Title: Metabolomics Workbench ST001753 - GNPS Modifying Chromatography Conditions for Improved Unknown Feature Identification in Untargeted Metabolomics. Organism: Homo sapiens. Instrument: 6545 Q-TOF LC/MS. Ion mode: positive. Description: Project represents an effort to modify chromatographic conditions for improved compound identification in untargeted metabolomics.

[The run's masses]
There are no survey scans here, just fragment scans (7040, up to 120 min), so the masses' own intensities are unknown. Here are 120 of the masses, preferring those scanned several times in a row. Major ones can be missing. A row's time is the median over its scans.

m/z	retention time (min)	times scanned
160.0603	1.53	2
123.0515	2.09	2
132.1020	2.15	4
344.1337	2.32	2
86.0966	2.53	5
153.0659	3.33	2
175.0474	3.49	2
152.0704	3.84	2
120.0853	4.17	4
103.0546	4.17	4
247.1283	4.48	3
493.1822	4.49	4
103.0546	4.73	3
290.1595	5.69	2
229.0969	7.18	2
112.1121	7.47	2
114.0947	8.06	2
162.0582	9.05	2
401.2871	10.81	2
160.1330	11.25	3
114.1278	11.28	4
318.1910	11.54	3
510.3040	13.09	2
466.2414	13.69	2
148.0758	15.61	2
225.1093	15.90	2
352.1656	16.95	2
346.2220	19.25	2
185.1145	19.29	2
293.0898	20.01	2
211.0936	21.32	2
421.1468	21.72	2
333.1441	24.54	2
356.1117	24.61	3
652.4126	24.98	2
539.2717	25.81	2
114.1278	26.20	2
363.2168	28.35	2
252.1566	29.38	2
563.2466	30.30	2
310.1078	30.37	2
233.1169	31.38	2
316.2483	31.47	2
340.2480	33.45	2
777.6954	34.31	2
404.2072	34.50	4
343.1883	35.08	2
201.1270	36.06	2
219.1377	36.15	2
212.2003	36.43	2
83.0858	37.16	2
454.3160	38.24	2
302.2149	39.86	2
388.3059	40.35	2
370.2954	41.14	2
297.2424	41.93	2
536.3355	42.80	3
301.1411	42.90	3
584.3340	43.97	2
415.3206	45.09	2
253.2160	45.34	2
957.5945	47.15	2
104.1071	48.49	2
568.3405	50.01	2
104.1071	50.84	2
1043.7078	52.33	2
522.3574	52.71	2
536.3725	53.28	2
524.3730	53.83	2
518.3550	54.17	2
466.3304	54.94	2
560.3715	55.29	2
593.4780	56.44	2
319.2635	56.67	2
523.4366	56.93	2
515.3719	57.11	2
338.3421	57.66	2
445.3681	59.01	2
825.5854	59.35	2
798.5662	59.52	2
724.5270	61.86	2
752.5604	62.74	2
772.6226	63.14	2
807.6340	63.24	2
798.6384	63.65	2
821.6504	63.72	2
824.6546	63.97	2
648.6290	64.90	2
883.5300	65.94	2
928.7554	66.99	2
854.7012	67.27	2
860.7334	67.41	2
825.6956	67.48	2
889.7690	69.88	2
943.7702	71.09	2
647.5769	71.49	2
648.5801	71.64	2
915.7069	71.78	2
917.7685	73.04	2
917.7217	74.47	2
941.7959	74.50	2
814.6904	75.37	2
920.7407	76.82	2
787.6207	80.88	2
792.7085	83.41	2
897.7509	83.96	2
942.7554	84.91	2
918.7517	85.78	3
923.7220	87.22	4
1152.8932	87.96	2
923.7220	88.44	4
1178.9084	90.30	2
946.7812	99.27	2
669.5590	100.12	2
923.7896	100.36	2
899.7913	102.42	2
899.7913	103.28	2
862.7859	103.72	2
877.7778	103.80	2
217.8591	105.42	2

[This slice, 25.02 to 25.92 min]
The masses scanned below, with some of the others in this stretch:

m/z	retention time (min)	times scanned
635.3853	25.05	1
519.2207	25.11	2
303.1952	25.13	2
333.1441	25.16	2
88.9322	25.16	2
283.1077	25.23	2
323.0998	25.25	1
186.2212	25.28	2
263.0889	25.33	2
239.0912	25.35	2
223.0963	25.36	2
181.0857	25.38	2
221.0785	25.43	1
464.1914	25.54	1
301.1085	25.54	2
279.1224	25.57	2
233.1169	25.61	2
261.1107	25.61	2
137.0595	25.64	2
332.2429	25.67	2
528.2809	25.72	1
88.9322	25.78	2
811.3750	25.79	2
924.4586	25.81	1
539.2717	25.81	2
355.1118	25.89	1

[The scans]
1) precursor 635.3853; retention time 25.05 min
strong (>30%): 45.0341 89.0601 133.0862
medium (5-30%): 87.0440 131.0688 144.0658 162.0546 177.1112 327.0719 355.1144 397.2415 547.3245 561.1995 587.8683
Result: [M+H]+ of C28H58O15, probably HO-PEG14-OH, OCCOCCOCCOCCOCCOCCOCCOCCOCCOCCOCCOCCOCCOCCO.
Peaks:
45.0341 = C2H5O+
87.0440 = C4H7O2+
89.0601 = C4H9O2+
133.0862 = C6H13O3+
177.1112 = C8H17O4+
397.2415 = C18H37O9+
Chance of each structure for C28H58O15 [M+H]+:
85% HO-PEG14-OH, OCCOCCOCCOCCOCCOCCOCCOCCOCCOCCOCCOCCOCCOCCO
5% COC(COCCO)COCC(COCC(COCC(COCC(COCC(COCCO)OC)OC)OC)OC)OC
10% something else

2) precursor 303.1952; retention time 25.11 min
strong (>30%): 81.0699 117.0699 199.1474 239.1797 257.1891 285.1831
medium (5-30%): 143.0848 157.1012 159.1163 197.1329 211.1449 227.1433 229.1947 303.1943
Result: Level 3: related to the [M+H]+ ion of parthenolide, C=C1C(=O)OC2C1CCC(C)=CCCC1(C)OC21, with +C4H6 (+54.0470 Da). Likely C19H26O3, observed as [M+H]+. The scaffold is a hypothesis.
Peaks:
81.0699 = C6H9+
117.0699 = C9H9+
143.0848 = C11H11+
157.1012 = C12H13+
159.1163 = C12H15+
197.1329 = C15H17+
199.1474 = C15H19+
227.1433 = C16H19O+ loss of C3H8O2
229.1947 = C17H25+ loss of C2H2O3
239.1797 = C18H23+ loss of CH2O2 + H2O
257.1891 = C18H25O+ loss of CH2O2
285.1831 = C19H25O2+ loss of H2O
303.1943 = C19H27O3+ precursor

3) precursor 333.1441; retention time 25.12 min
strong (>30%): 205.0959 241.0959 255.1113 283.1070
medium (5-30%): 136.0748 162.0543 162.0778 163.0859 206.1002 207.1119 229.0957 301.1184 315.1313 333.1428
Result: Ion formula probably C17H21N2O5+.
Peaks:
136.0748 = C8H10NO+
162.0543 = C9H8NO2+
162.0778 = C9H10N2O+•
163.0859 = C9H11N2O+
205.0959 = C11H13N2O2+
207.1119 = C11H15N2O2+
229.0957 = C13H13N2O2+
241.0959 = C14H13N2O2+ loss of C3H8O3
255.1113 = C15H15N2O2+ loss of C2H6O3
283.1070 = C16H15N2O3+
301.1184 = C16H17N2O4+ loss of CH4O
333.1428 = C17H21N2O5+ precursor

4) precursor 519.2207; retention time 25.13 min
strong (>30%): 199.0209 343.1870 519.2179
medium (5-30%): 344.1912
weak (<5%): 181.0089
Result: Likely formula C25H36O10 ([M+Na]+, ion C25H36NaO10+).
Peaks:
199.0209 = C6H8NaO6+
343.1870 = C19H28NaO4+
519.2179 = C25H36NaO10+ precursor

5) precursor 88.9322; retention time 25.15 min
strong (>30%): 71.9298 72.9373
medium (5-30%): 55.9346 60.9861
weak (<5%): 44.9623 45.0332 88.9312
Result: Reads as inorganic or metal-containing ion.

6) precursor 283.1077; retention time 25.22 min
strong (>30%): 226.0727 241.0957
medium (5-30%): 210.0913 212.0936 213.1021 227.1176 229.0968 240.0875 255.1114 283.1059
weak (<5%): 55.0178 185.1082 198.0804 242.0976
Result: Ion formula probably C16H15N2O3+. Another ion of the same compound would help confirm this.
Peaks:
55.0178 = C3H3O+
210.0913 = C14H12NO+ loss of C2H3NO2
212.0936 = C13H12N2O+•
213.1021 = C13H13N2O+ loss of C3H2O2
226.0727 = C13H10N2O2+•
227.1176 = C14H15N2O+ loss of C2O2
229.0968 = C13H13N2O2+ loss of C3H2O
241.0957 = C14H13N2O2+ loss of C2H2O
255.1114 = C15H15N2O2+ loss of CO
283.1059 = C16H15N2O3+ precursor

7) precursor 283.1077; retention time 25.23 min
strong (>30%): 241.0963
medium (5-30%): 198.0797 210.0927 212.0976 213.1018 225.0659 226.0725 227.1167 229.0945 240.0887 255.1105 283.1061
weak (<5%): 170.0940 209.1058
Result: Ion formula probably C16H15N2O3+. Another ion of the same compound would help confirm this.
Peaks:
213.1018 = C13H13N2O+ loss of C3H2O2
225.0659 = C13H9N2O2+ loss of C3H6O
226.0725 = C13H10N2O2+•
227.1167 = C14H15N2O+ loss of C2O2
240.0887 = C14H12N2O2+•
241.0963 = C14H13N2O2+ loss of C2H2O
283.1061 = C16H15N2O3+ precursor

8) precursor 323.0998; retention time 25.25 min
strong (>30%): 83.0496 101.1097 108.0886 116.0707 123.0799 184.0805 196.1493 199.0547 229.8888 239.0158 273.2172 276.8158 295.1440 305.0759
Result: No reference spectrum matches. Formula: undetermined. By mass alone: 116.0707 C5H10NO2+, 83.0496 C5H7O+.

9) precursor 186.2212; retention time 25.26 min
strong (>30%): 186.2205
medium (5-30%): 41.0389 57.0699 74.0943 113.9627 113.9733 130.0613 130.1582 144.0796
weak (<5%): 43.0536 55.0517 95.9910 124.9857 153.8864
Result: Composition C12H28N+; not identified further.

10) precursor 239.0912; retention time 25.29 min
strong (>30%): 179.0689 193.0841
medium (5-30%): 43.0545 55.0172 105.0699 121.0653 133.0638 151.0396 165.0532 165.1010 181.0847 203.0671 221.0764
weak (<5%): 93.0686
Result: Ion formula probably C12H15O5+. This spectrum alone may not be enough to confirm it.

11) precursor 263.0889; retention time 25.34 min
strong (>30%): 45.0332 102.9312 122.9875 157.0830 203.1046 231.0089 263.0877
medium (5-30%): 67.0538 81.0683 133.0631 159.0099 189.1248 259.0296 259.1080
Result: Ion formula probably C12H16NaO5+.

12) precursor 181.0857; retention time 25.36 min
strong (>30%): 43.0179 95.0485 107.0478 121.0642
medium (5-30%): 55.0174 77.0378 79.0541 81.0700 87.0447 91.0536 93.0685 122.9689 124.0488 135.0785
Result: Likely formula C10H12O3 ([M+H]+, ion C10H13O3+).
Peaks:
43.0179 = C2H3O+
55.0174 = C3H3O+
77.0378 = C6H5+
79.0541 = C6H7+
81.0700 = C6H9+
87.0447 = C4H7O2+ loss of C6H6O
91.0536 = C7H7+ loss of C3H6O3
95.0485 = C6H7O+ loss of C4H6O2
121.0642 = C8H9O+ loss of C2H4O2

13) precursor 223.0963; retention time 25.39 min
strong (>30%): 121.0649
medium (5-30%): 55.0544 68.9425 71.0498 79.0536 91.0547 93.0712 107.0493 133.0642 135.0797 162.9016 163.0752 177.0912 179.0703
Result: Likely formula C12H14O4 ([M+H]+, ion C12H15O4+).
Peaks:
55.0544 = C4H7+
71.0498 = C4H7O+
79.0536 = C6H7+
91.0547 = C7H7+
107.0493 = C7H7O+
121.0649 = C8H9O+
133.0642 = C9H9O+ loss of C3H6O3
135.0797 = C9H11O+ loss of C3H4O3
163.0752 = C10H11O2+ loss of C2H4O2
177.0912 = C11H13O2+ loss of CH2O2
179.0703 = C10H11O3+ loss of C2H4O

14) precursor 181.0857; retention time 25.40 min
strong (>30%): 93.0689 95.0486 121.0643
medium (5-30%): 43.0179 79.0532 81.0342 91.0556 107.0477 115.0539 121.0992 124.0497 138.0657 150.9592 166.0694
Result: Composition C10H13O3+; not identified further. Possibly formed in the source.
Peaks:
43.0179 = C2H3O+
79.0532 = C6H7+
81.0342 = C5H5O+
93.0689 = C7H9+ loss of C3H4O3
95.0486 = C6H7O+ loss of C4H6O2
115.0539 = C9H7+
121.0643 = C8H9O+ loss of C2H4O2

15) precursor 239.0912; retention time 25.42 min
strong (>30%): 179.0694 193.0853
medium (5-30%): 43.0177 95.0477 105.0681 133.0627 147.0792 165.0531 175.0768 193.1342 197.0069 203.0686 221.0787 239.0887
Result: Ion formula probably C12H15O5+. This spectrum alone may not be enough to confirm it.
Peaks:
43.0177 = C2H3O+
147.0792 = C10H11O+ loss of C2H4O4
179.0694 = C10H11O3+ loss of C2H4O2
193.0853 = C11H13O3+ loss of CH2O2
239.0887 = C12H15O5+ precursor
Chance of each structure for C12H14O5 [M+H]+:
29% 3-carboxy-4-methyl-5-propylene-2-furanpropanoic acid, CC=Cc1oc(CCC(=O)O)c(C(=O)O)c1C
3% 3,4-dimethyl-5-carboxyethyl-2-furanacrylic acid, Cc1c(C=CC(=O)O)oc(CCC(=O)O)c1C
68% something else

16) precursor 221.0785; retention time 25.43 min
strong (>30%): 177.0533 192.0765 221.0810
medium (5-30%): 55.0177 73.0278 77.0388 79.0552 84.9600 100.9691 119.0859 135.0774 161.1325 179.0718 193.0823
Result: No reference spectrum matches. Formula: undetermined. Losses from the precursor: CO to 193.0823, C3H2O3 to 135.0774. By mass alone: 119.0859 C9H11+, 77.0388 C6H5+, 73.0278 C3H5O2+, 55.0177 C3H3O+.

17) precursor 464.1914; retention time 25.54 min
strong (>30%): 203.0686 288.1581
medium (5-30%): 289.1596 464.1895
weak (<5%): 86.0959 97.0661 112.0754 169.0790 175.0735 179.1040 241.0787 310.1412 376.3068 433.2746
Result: Likely formula C23H29NO9 ([M+H]+, ion C23H30NO9+). Class: Organooxygen compounds.
Peaks:
86.0959 = C5H12N+
288.1581 = C17H22NO3+
464.1895 = C23H30NO9+ precursor
Chance of each structure for C23H29NO9 [M+H]+:
21% COc1cc(C=CC=CC(=O)N2CCCCC2)ccc1OC1OC(C(=O)O)C(O)C(O)C1O (in silico)
3% COc1ccc(C=CC=CC(=O)N2CCCCC2)cc1OC1OC(C(=O)O)C(O)C(O)C1O (in silico)
76% something else

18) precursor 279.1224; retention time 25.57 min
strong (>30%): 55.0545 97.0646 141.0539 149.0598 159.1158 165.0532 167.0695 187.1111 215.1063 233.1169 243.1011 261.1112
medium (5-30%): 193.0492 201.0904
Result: Composition C15H19O5+; not identified further.
Peaks:
55.0545 = C4H7+
97.0646 = C6H9O+
141.0539 = C7H9O3+
149.0598 = C9H9O2+
159.1158 = C12H15+
167.0695 = C9H11O3+
187.1111 = C13H15O+ loss of C2H4O4
193.0492 = C10H9O4+ loss of C5H10O
201.0904 = C13H13O2+ loss of C2H6O3
215.1063 = C14H15O2+ loss of CH2O2 + H2O
233.1169 = C14H17O3+ loss of CH2O2
243.1011 = C15H15O3+ loss of 2 H2O
261.1112 = C15H17O4+ loss of H2O

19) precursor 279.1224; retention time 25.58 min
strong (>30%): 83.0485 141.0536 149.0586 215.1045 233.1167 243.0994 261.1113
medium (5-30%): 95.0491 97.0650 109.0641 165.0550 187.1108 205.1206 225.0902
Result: Likely formula C15H18O5 ([M+H]+, ion C15H19O5+).
Peaks:
83.0485 = C5H7O+
95.0491 = C6H7O+
97.0650 = C6H9O+
109.0641 = C7H9O+
141.0536 = C7H9O3+
149.0586 = C9H9O2+
165.0550 = C9H9O3+
187.1108 = C13H15O+ loss of C2H4O4
225.0902 = C15H13O2+ loss of 3 H2O
233.1167 = C14H17O3+ loss of CH2O2
261.1113 = C15H17O4+ loss of H2O
Chance of each structure for C15H18O5 [M+H]+:
17% Nigbeauvin D, CC=CC=CC1OC=C2C(=CC(=O)C(C)(O)C2O)C1O
83% something else

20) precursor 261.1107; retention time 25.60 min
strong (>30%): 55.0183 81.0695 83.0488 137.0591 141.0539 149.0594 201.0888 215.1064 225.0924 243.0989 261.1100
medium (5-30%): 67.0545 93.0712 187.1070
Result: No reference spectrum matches. Formula: undetermined. Losses from the precursor: H2O to 243.0989, C2H4O2 to 201.0888. By mass alone: 83.0488 C5H7O+, 81.0695 C6H9+, 67.0545 C5H7+, 55.0183 C3H3O+.

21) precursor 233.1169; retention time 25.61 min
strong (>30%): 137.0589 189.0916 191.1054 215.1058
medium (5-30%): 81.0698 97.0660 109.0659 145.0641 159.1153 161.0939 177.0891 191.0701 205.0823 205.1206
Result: Composition C14H17O3+; not identified further.
Peaks:
81.0698 = C6H9+
137.0589 = C8H9O2+ loss of C6H8O
145.0641 = C10H9O+ loss of C4H8O2
191.0701 = C11H11O3+ loss of C3H6
191.1054 = C12H15O2+ loss of C2H2O
215.1058 = C14H15O2+ loss of H2O
Chance of each structure for C14H18O4 [M+H-H2O]+:
17% delta-CEHC, Cc1cc(O)cc2c1OC(C)(CCC(=O)O)CC2
83% something else

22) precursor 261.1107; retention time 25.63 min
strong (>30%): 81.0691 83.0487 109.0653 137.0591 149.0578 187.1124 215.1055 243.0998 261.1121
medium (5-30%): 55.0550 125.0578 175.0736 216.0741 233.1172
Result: Ion formula probably C15H17O4+. This scan alone may not settle the call.

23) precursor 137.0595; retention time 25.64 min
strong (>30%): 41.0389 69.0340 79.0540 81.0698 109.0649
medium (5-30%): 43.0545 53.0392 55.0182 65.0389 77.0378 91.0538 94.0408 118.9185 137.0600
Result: Composition C8H9O2+; not identified further.
Peaks:
41.0389 = C3H5+ loss of C5H4O2
53.0392 = C4H5+ loss of C4H4O2
55.0182 = C3H3O+ loss of C5H6O
65.0389 = C5H5+ loss of C3H4O2
69.0340 = C4H5O+ loss of C4H4O
77.0378 = C6H5+ loss of C2H4O2
79.0540 = C6H7+ loss of C2H2O2
81.0698 = C6H9+ loss of C2O2
91.0538 = C7H7+ loss of CH2O2
94.0408 = C6H6O+•
109.0649 = C7H9O+ loss of CO
137.0600 = C8H9O2+ precursor

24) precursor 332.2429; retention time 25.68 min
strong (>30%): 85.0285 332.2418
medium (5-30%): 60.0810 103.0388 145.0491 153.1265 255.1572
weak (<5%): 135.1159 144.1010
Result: [M+H]+ of CAR 10:0;O, C17H33NO5 (rule-based lipid annotation).
Peaks:
60.0810 = C3H10N+
85.0285 = C4H5O2+
103.0388 = C4H7O3+
145.0491 = C6H9O4+
153.1265 = C10H17O+
332.2418 = C17H34NO5+ precursor

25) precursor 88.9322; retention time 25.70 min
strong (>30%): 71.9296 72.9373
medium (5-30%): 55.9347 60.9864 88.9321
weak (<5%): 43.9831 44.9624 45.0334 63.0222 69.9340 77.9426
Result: Reads as inorganic or metal-containing ion.

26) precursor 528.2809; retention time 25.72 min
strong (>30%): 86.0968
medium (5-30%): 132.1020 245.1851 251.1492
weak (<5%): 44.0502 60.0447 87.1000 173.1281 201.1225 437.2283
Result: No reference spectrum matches. Formula: undetermined. By mass alone: 132.1020 C6H14NO2+, 86.0968 C5H12N+. Often a marker: 86.0968 (leucine or isoleucine immonium); isomers are possible.

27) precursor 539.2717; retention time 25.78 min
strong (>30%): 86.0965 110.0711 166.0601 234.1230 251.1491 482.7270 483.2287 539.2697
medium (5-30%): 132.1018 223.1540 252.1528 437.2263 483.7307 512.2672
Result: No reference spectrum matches. Formula: undetermined. By mass alone: 132.1018 C6H14NO2+, 110.0711 C5H8N3+, 86.0965 C5H12N+. Often a marker: 110.0711 (histidine immonium), 86.0965 (leucine or isoleucine immonium); isomers are possible.

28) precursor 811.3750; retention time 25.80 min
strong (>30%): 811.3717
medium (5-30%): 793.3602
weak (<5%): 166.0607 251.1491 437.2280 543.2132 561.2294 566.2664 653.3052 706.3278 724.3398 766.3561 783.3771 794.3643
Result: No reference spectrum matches. Formula: undetermined. Losses from the precursor: H2O to 793.3602, CO to 783.3771.

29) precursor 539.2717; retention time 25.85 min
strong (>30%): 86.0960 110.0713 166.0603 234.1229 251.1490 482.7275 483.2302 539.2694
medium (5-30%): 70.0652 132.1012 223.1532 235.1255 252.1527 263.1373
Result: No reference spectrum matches. Formula: undetermined. By mass alone: 86.0960 C5H12N+, 70.0652 C4H8N+. Often a marker: 86.0960 (leucine or isoleucine immonium), 70.0652 (proline immonium); isomers are possible.

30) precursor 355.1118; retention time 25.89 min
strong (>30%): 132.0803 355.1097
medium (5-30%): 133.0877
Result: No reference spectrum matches. Tentative formulas, best first: C19H19N2O3S+ 0.33. By mass alone: 132.0803 C9H10N+.

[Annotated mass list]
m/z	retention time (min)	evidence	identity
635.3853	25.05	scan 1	likely HO-PEG14-OH, C28H58O15 [M+H]+, usually a lab contaminant
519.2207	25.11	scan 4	probably C25H36O10 [M+Na]+
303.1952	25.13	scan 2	probably C19H26O3 [M+H]+
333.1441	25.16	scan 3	tentatively C17H21N2O5+
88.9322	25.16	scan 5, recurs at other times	probably an inorganic or metal-containing ion (perhaps background, or a peak's tail)
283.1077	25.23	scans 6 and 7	tentatively C16H15N2O3+
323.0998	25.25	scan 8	not assigned
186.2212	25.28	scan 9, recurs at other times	probably C12H28N+ (perhaps background, or a peak's tail)
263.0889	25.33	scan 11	tentatively C12H16NaO5+
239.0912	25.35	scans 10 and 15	tentatively C12H15O5+
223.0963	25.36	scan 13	probably C12H14O4 [M+H]+
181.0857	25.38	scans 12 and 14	probably C10H12O3 [M+H]+
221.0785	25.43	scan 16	not assigned
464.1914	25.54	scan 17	probably C23H29NO9 [M+H]+
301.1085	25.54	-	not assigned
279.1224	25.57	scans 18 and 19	probably C15H18O5 [M+H]+
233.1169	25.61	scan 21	C14H17O3+
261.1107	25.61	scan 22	tentatively C15H17O4+
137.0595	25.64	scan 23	C8H9O2+
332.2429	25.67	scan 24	CAR 10:0;O, C17H33NO5 [M+H]+
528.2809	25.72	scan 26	not assigned
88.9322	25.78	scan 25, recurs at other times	probably an inorganic or metal-containing ion (perhaps background, or a peak's tail)
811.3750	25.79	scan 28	not assigned
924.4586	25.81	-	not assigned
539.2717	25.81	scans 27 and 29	not assigned
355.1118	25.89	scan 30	not assigned